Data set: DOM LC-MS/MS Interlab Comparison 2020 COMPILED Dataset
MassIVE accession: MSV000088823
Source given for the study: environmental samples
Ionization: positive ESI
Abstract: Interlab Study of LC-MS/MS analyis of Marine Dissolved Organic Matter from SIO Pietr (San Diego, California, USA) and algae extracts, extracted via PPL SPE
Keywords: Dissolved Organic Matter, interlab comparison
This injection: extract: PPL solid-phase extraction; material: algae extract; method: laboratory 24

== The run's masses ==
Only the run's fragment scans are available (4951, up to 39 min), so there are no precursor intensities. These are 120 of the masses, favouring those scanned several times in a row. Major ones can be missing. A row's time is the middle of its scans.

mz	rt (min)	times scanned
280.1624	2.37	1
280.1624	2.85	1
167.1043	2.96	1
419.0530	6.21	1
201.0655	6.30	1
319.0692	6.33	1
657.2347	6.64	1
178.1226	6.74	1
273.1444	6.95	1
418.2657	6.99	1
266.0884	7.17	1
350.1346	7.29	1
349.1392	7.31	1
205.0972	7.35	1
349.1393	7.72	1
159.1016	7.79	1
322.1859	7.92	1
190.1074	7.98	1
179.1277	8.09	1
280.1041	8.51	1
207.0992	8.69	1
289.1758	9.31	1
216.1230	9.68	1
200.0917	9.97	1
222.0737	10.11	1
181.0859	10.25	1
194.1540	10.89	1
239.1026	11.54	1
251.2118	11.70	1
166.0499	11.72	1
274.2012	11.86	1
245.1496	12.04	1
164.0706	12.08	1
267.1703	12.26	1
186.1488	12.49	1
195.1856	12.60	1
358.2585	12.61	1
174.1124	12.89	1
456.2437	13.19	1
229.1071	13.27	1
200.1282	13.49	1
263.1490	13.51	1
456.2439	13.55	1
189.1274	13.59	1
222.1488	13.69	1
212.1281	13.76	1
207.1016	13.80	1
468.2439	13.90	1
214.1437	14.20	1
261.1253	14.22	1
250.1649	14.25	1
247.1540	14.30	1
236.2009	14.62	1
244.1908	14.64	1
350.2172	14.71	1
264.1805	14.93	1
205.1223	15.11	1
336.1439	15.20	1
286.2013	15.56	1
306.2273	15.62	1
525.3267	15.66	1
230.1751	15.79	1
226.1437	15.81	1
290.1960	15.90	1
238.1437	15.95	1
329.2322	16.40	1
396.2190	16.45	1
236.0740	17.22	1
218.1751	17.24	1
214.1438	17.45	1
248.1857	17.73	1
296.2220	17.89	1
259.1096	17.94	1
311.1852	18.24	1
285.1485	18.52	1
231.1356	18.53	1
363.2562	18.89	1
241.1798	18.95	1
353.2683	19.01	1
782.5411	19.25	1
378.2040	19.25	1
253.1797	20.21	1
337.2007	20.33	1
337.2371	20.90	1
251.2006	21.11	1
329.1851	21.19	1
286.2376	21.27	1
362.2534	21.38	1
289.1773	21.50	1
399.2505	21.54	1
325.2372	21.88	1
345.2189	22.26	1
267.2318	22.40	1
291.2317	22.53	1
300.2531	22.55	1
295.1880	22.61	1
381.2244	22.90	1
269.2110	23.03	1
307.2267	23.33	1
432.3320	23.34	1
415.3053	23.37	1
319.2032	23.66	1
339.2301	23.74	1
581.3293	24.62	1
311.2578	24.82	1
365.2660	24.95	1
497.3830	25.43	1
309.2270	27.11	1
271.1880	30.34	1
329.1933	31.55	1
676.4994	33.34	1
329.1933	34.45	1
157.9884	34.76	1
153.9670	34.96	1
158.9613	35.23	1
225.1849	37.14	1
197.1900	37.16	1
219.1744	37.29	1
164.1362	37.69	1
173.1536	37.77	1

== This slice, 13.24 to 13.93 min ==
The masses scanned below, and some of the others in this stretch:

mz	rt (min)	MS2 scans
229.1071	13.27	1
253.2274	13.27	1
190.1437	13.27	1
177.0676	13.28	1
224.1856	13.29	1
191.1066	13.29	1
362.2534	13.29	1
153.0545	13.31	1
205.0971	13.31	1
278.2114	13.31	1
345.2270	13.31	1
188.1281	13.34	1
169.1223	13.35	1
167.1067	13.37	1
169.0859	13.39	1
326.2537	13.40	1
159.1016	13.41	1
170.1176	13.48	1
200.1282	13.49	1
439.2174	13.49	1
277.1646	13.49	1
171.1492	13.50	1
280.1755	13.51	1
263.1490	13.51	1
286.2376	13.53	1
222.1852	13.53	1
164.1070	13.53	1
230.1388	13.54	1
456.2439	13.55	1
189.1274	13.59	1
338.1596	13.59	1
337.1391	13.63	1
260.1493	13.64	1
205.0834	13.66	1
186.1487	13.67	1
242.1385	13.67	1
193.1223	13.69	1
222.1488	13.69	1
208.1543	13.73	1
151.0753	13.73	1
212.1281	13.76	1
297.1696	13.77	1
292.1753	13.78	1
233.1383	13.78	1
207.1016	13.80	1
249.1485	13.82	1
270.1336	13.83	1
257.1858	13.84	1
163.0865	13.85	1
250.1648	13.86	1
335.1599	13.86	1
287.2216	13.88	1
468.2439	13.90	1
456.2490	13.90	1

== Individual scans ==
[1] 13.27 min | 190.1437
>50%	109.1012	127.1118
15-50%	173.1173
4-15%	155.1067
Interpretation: The ion is C9H20NO3+. (p = 1.00).
Peak formulas, by exact mass:
- 109.1012: C8H13+
- 127.1118: C8H15O+ loss of CH5NO2
- 155.1067: C9H15O2+ loss of H2O + NH3
- 173.1173: C9H17O3+ loss of NH3

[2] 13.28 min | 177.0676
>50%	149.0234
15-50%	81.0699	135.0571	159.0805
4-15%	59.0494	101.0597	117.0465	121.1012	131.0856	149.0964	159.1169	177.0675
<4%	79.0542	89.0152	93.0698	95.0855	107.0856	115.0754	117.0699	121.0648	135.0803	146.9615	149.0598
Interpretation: Losses from the precursor: C2H2O to 135.0571. Fragments with one fitting formula: 101.0597 C5H9O2+, 81.0699 C6H9+. Formula: undetermined. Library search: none.

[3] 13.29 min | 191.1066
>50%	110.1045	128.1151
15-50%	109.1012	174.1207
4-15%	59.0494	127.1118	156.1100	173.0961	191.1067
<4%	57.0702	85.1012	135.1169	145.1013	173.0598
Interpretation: The ion is C12H15O2+. Another ion of the same compound would help confirm this. Some main peaks are unassigned, so the spectrum may be mixed.

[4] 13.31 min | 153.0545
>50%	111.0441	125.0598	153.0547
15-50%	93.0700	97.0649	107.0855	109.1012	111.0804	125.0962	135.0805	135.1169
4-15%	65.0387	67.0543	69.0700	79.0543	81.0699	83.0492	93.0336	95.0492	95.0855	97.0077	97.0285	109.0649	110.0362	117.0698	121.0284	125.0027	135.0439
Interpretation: Likely formula C8H8O3 ([M+H]+, ion C8H9O3+). (p = 0.75).
Peak formulas, by exact mass:
- 65.0387: C5H5+ loss of C3H4O3
- 67.0543: C5H7+ loss of C3H2O3
- 69.0700: C5H9+ loss of C3O3
- 79.0543: C6H7+ loss of C2H2O3
- 81.0699: C6H9+ loss of C2O3
- 83.0492: C5H7O+ loss of C3H2O2
- 93.0336: C6H5O+ loss of C2H4O2
- 95.0492: C6H7O+ loss of C2H2O2
- 97.0285: C5H5O2+ loss of C3H4O
- 97.0649: C6H9O+ loss of C2O2
- 109.0649: C7H9O+ loss of CO2
- 111.0441: C6H7O2+ loss of C2H2O
- 121.0284: C7H5O2+ loss of CH4O
- 125.0598: C7H9O2+ loss of CO
- 135.0439: C8H7O2+ loss of H2O
- 153.0547: precursor

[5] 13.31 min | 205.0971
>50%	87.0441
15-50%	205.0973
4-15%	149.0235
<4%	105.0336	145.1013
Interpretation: Likely formula C11H12N2O2 ([M+H]+, ion C11H13N2O2+). (p = 0.86).
Peak formulas, by exact mass:
- 87.0441: C4H7O2+
- 205.0973: precursor

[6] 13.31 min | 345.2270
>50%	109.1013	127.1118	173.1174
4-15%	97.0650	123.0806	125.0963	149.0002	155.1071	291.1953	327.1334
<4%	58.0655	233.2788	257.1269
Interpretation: Best ion formula, uncertain: C18H33O6+. (p = 0.80).
Peak formulas, by exact mass:
- 97.0650: C6H9O+
- 109.1013: C8H13+
- 123.0806: C8H11O+
- 125.0963: C8H13O+
- 127.1118: C8H15O+
- 155.1071: C9H15O2+
- 173.1174: C9H17O3+
- 291.1953: C18H27O3+ loss of 3 H2O

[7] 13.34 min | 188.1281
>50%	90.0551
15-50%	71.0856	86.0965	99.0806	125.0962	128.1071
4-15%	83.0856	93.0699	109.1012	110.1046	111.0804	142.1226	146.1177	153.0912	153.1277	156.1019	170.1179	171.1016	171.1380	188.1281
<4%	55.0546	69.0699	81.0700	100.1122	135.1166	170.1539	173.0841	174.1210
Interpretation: The ion is C9H18NO3+. (p = 1.00). Likely class: Carboxylic acids and derivatives.
Peak formulas, by exact mass:
- 71.0856: C5H11+
- 83.0856: C6H11+
- 86.0965: C5H12N+
- 90.0551: C3H8NO2+ loss of C6H10O
- 93.0699: C7H9+
- 99.0806: C6H11O+ loss of C3H7NO2
- 109.1012: C8H13+ loss of CH5NO3
- 111.0804: C7H11O+ loss of C2H7NO2
- 125.0962: C8H13O+ loss of CH5NO2
- 128.1071: C7H14NO+ loss of C2H4O2
- 142.1226: C8H16NO+ loss of CH2O2
- 146.1177: C7H16NO2+ loss of C2H2O
- 153.0912: C9H13O2+ loss of H2O + NH3
- 156.1019: C8H14NO2+ loss of CH4O
- 170.1179: C9H16NO2+ loss of H2O
- 171.1016: C9H15O3+ loss of NH3
- 188.1281: precursor

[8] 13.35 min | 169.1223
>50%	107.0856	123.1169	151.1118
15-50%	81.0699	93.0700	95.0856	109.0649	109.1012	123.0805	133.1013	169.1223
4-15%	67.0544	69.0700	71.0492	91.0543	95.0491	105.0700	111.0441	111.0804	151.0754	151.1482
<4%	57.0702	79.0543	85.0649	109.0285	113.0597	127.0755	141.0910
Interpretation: The ion is C10H17O2+. (p = 1.00).
Peak formulas, by exact mass:
- 67.0544: C5H7+
- 69.0700: C5H9+
- 71.0492: C4H7O+ loss of C6H10O
- 81.0699: C6H9+ loss of C4H8O2
- 91.0543: C7H7+
- 93.0700: C7H9+ loss of C3H8O2
- 95.0491: C6H7O+ loss of C4H10O
- 95.0856: C7H11+ loss of C3H6O2
- 105.0700: C8H9+
- 107.0856: C8H11+ loss of C2H6O2
- 109.0649: C7H9O+ loss of C3H8O
- 109.1012: C8H13+ loss of C2H4O2
- 111.0441: C6H7O2+ loss of C4H10
- 111.0804: C7H11O+ loss of C3H6O
- 123.0805: C8H11O+ loss of C2H6O
- 123.1169: C9H15+ loss of CH2O2
- 133.1013: C10H13+ loss of 2 H2O
- 151.1118: C10H15O+ loss of H2O
- 169.1223: precursor

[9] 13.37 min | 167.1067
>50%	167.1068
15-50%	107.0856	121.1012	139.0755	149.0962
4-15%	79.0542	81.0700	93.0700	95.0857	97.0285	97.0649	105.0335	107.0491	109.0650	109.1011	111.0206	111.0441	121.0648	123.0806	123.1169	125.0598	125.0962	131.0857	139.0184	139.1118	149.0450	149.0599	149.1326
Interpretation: The ion is C10H15O2+. (p = 1.00).
Peak formulas, by exact mass:
- 79.0542: C6H7+ loss of C4H8O2
- 81.0700: C6H9+ loss of C4H6O2
- 93.0700: C7H9+ loss of C3H6O2
- 95.0857: C7H11+ loss of C3H4O2
- 97.0285: C5H5O2+ loss of C5H10
- 97.0649: C6H9O+ loss of C4H6O
- 105.0335: C7H5O+
- 107.0491: C7H7O+ loss of C3H8O
- 107.0856: C8H11+ loss of C2H4O2
- 109.0650: C7H9O+ loss of C3H6O
- 109.1011: C8H13+ loss of C2H2O2
- 111.0441: C6H7O2+ loss of C4H8
- 121.0648: C8H9O+ loss of C2H6O
- 123.0806: C8H11O+ loss of C2H4O
- 123.1169: C9H15+ loss of CO2
- 125.0598: C7H9O2+ loss of C3H6
- 125.0962: C8H13O+ loss of C2H2O
- 131.0857: C10H11+ loss of 2 H2O
- 139.0755: C8H11O2+ loss of C2H4
- 139.1118: C9H15O+ loss of CO
- 149.0962: C10H13O+ loss of H2O
- 167.1068: precursor

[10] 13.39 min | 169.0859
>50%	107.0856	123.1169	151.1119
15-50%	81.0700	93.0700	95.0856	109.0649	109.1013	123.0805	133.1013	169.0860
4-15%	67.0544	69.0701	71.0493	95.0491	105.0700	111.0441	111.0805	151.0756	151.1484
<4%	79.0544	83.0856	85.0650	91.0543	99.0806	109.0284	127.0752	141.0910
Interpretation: Likely formula C9H12O3 ([M+H]+, ion C9H13O3+). (p = 0.92).
Peak formulas, by exact mass:
- 67.0544: C5H7+
- 69.0701: C5H9+
- 71.0493: C4H7O+ loss of C5H6O2
- 81.0700: C6H9+ loss of C3H4O3
- 93.0700: C7H9+ loss of C2H4O3
- 95.0491: C6H7O+ loss of C3H6O2
- 95.0856: C7H11+ loss of C2H2O3
- 105.0700: C8H9+ loss of CH2O2 + H2O
- 107.0856: C8H11+ loss of CH2O3
- 109.0649: C7H9O+ loss of C2H4O2
- 111.0441: C6H7O2+ loss of C3H6O
- 111.0805: C7H11O+ loss of C2H2O2
- 123.0805: C8H11O+ loss of CH2O2
- 151.0756: C9H11O2+ loss of H2O
- 169.0860: precursor

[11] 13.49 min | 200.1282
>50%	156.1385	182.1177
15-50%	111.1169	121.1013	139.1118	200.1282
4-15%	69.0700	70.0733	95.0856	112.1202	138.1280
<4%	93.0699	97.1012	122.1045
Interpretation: The ion is C10H18NO3+. (p = 1.00).
Peak formulas, by exact mass:
- 69.0700: C5H9+
- 95.0856: C7H11+
- 111.1169: C8H15+ loss of C2H3NO3
- 138.1280: C9H16N+ loss of CH2O3
- 139.1118: C9H15O+ loss of CH3NO2
- 156.1385: C9H18NO+ loss of CO2
- 182.1177: C10H16NO2+ loss of H2O
- 200.1282: precursor

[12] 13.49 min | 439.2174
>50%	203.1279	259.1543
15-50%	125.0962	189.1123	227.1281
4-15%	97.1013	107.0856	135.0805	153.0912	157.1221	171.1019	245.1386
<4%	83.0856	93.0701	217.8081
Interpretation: Likely formula C19H34O11 ([M+H]+, ion C19H35O11+). (p = 0.99). Likely class: Glycerolipids.
Peak formulas, by exact mass:
- 97.1013: C7H13+
- 107.0856: C8H11+
- 125.0962: C8H13O+
- 135.0805: C9H11O+
- 153.0912: C9H13O2+
- 157.1221: C9H17O2+
- 171.1019: C9H15O3+
- 189.1123: C9H17O4+
- 203.1279: C10H19O4+
- 227.1281: C12H19O4+
- 245.1386: C12H21O5+
- 259.1543: C13H23O5+

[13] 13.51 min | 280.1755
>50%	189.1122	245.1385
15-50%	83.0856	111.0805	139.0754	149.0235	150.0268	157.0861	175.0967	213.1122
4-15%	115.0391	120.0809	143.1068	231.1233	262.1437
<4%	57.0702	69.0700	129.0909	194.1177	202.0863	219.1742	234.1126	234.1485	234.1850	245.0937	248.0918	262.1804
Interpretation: Likely formula C12H22O6 ([M+NH4]+, ion C12H26NO6+). (p = 0.99).
Peak formulas, by exact mass:
- 83.0856: C6H11+
- 111.0805: C7H11O+
- 115.0391: C5H7O3+
- 139.0754: C8H11O2+
- 143.1068: C8H15O2+
- 175.0967: C8H15O4+
- 189.1122: C9H17O4+ loss of C3H9NO2
- 213.1122: C11H17O4+
- 231.1233: C11H19O5+
- 245.1385: C12H21O5+ loss of H2O + NH3

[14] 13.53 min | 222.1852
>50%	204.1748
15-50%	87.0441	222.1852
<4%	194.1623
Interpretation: Likely formula C14H23NO ([M+H]+, ion C14H24NO+). (p = 0.97).
Peak formulas, by exact mass:
- 204.1748: C14H22N+ loss of H2O
- 222.1852: precursor

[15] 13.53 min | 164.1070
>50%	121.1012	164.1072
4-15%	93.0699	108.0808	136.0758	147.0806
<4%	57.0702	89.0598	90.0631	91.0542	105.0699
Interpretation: The ion is C10H14NO+. (p = 1.00). Likely class: Benzene and substituted derivatives.
Peak formulas, by exact mass:
- 93.0699: C7H9+ loss of C3H5NO
- 108.0808: C7H10N+ loss of C3H4O
- 136.0758: C8H10NO+ loss of C2H4
- 147.0806: C10H11O+ loss of NH3
- 164.1072: precursor

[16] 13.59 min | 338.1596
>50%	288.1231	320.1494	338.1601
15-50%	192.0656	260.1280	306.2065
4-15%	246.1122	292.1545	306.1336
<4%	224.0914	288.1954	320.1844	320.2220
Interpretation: Likely formula C17H23NO6 ([M+H]+, ion C17H24NO6+). (p = 0.96).
Peak formulas, by exact mass:
- 192.0656: C10H10NO3+
- 246.1122: C14H16NO3+ loss of C3H8O3
- 260.1280: C15H18NO3+ loss of C2H6O3
- 288.1231: C16H18NO4+
- 292.1545: C16H22NO4+ loss of CH2O2
- 306.1336: C16H20NO5+ loss of CH4O
- 320.1494: C17H22NO5+ loss of H2O
- 338.1601: precursor

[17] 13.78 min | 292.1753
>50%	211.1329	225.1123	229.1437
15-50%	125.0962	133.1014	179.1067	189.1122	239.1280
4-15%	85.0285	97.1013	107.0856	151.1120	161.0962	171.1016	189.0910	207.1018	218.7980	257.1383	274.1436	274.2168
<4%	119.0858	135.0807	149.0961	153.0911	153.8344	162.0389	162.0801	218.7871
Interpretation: Likely formula C13H22O6 ([M+NH4]+, ion C13H26NO6+). (p = 0.99).
Peak formulas, by exact mass:
- 85.0285: C4H5O2+
- 97.1013: C7H13+
- 107.0856: C8H11+
- 125.0962: C8H13O+
- 133.1014: C10H13+
- 151.1120: C10H15O+
- 161.0962: C11H13O+
- 171.1016: C9H15O3+
- 179.1067: C11H15O2+
- 189.0910: C12H13O2+
- 189.1122: C9H17O4+
- 207.1018: C12H15O3+
- 211.1329: C12H19O3+
- 225.1123: C12H17O4+
- 229.1437: C12H21O4+ loss of CH5NO2
- 239.1280: C13H19O4+ loss of 2 H2O + NH3
- 257.1383: C13H21O5+ loss of H2O + NH3

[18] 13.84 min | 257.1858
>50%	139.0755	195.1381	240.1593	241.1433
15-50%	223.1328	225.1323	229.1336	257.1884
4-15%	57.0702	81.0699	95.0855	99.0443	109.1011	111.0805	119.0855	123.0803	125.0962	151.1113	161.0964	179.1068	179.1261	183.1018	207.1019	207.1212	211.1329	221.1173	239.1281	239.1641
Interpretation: Likely formula C13H21NO3 ([M+NH4]+, ion C13H25N2O3+). (p = 0.77).
Peak formulas, by exact mass:
- 57.0702: C4H9+
- 81.0699: C6H9+
- 95.0855: C7H11+
- 99.0443: C5H7O2+
- 109.1011: C8H13+
- 111.0805: C7H11O+
- 119.0855: C9H11+
- 123.0803: C8H11O+
- 125.0962: C8H13O+
- 139.0755: C8H11O2+
- 151.1113: C10H15O+
- 161.0964: C11H13O+
- 179.1068: C11H15O2+
- 183.1018: C10H15O3+ loss of C3H10N2
- 195.1381: C12H19O2+ loss of CH6N2O
- 211.1329: C12H19O3+ loss of CH6N2
- 240.1593: C13H22NO3+ loss of NH3
- 257.1884: precursor

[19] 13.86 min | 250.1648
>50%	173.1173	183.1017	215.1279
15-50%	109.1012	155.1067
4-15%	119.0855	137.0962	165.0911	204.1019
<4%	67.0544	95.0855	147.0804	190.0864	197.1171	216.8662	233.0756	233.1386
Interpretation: Likely formula C11H20O5 ([M+NH4]+, ion C11H24NO5+). (p = 0.99).
Peak formulas, by exact mass:
- 109.1012: C8H13+
- 119.0855: C9H11+
- 137.0962: C9H13O+
- 155.1067: C9H15O2+
- 165.0911: C10H13O2+
- 173.1173: C9H17O3+ loss of C2H7NO2
- 183.1017: C10H15O3+
- 215.1279: C11H19O4+ loss of H2O + NH3

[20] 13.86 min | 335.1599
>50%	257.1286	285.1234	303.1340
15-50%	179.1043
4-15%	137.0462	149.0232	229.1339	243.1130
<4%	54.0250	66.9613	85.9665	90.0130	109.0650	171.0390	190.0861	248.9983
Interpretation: Best ion formula, uncertain: C17H23N2O5+. (p = 0.61).
Peak formulas, by exact mass:
- 149.0232: C8H5O3+
- 229.1339: C14H17N2O+
- 243.1130: C14H15N2O2+ loss of C3H8O3
- 257.1286: C15H17N2O2+ loss of C2H6O3
- 285.1234: C16H17N2O3+
- 303.1340: C16H19N2O4+ loss of CH4O

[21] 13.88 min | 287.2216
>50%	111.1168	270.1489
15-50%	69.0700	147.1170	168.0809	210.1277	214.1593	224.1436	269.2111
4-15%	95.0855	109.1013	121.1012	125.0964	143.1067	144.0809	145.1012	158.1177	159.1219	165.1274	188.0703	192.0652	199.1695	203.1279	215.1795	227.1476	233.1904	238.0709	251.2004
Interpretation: Likely formula C16H30O4 ([M+H]+, ion C16H31O4+).

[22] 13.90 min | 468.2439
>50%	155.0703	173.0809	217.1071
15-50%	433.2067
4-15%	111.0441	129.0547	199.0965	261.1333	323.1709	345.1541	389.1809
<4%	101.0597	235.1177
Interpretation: Likely formula C20H34O11 ([M+NH4]+, ion C20H38NO11+). (p = 0.96). Likely class: Carboxylic acids and derivatives.
Peak formulas, by exact mass:
- 111.0441: C6H7O2+
- 129.0547: C6H9O3+
- 155.0703: C8H11O3+
- 173.0809: C8H13O4+
- 199.0965: C10H15O4+
- 217.1071: C10H17O5+
- 261.1333: C12H21O6+
- 323.1709: C14H27O8+
- 389.1809: C18H29O9+
- 433.2067: C20H33O10+ loss of H2O + NH3
Ranked candidates for C20H34O11 [M+NH4]+:
- O=C(O)CCCCC(=O)OCCOCCOCCOCCOC(=O)CCCCC(=O)O, p=7%
- O=C(CCCCC(=O)OCCOCCOC(=O)CCCCC(=O)OCCO)OCCO (in silico), p=5%
- something else, p=88%

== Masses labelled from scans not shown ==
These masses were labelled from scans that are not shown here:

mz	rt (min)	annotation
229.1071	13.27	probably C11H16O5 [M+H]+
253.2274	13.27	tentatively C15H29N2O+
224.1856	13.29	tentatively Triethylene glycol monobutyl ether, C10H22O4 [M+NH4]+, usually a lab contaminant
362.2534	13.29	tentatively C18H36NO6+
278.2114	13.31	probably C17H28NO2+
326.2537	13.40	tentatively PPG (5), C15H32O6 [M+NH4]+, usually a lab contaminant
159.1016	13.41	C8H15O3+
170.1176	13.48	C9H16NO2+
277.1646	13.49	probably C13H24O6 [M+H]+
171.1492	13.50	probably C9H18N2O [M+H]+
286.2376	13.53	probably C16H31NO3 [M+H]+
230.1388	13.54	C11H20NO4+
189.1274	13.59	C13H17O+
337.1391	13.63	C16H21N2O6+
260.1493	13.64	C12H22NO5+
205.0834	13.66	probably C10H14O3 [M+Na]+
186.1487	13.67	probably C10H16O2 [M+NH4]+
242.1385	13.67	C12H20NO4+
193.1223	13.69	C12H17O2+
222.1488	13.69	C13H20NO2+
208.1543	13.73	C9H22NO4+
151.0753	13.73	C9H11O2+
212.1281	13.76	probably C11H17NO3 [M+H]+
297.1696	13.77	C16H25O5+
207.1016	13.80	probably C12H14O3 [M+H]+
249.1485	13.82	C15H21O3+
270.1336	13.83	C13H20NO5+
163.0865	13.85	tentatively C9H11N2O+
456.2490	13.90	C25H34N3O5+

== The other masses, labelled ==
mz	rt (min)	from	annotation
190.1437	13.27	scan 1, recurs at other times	C9H20NO3+ (perhaps background, or a peak's tail)
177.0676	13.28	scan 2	unknown
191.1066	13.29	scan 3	probably C12H15O2+ (the spectrum may be mixed)
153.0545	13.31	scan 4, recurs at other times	probably C8H8O3 [M+H]+ (perhaps background, or a peak's tail)
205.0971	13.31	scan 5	probably C11H12N2O2 [M+H]+
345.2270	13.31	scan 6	tentatively C18H33O6+
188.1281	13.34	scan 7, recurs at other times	C9H18NO3+ (perhaps background, or a peak's tail)
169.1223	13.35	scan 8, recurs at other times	C10H17O2+ (perhaps background, or a peak's tail)
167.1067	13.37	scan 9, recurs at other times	C10H15O2+ (perhaps background, or a peak's tail)
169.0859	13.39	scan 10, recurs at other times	probably C9H12O3 [M+H]+ (perhaps background, or a peak's tail)
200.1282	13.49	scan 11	C10H18NO3+
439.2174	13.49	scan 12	probably C19H34O11 [M+H]+
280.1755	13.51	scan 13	probably C12H22O6 [M+NH4]+
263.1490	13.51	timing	probably [M+H]+ of the molecule that gives 280.1755 (C12H22O6)
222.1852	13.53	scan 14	probably C14H23NO [M+H]+
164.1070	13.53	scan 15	C10H14NO+
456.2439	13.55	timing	probably [M+NH4]+ of the molecule that gives 439.2174 (C19H34O11)
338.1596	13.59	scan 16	probably C17H23NO6 [M+H]+
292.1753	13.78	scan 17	probably C13H22O6 [M+NH4]+
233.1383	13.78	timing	probably [M+H]+ of the molecule that gives 250.1648 (C11H20O5)
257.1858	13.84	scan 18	probably C13H21NO3 [M+NH4]+
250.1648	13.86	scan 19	probably C11H20O5 [M+NH4]+
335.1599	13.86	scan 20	tentatively C17H23N2O5+
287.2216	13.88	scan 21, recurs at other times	probably C16H30O4 [M+H]+ (perhaps background, or a peak's tail)
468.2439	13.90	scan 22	probably C20H34O11 [M+NH4]+

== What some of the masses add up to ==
- At 13.49 min, 2 masses probably come from one molecule, C19H34O11: 439.2174 [M+H]+ and 456.2439 [M+NH4]+.
- At 13.51 min, 2 masses probably come from one molecule, C12H22O6: 280.1755 [M+NH4]+ and 263.1490 [M+H]+.
- At 13.86 min, 2 masses probably come from one molecule, C11H20O5: 250.1648 [M+NH4]+ and 233.1383 [M+H]+.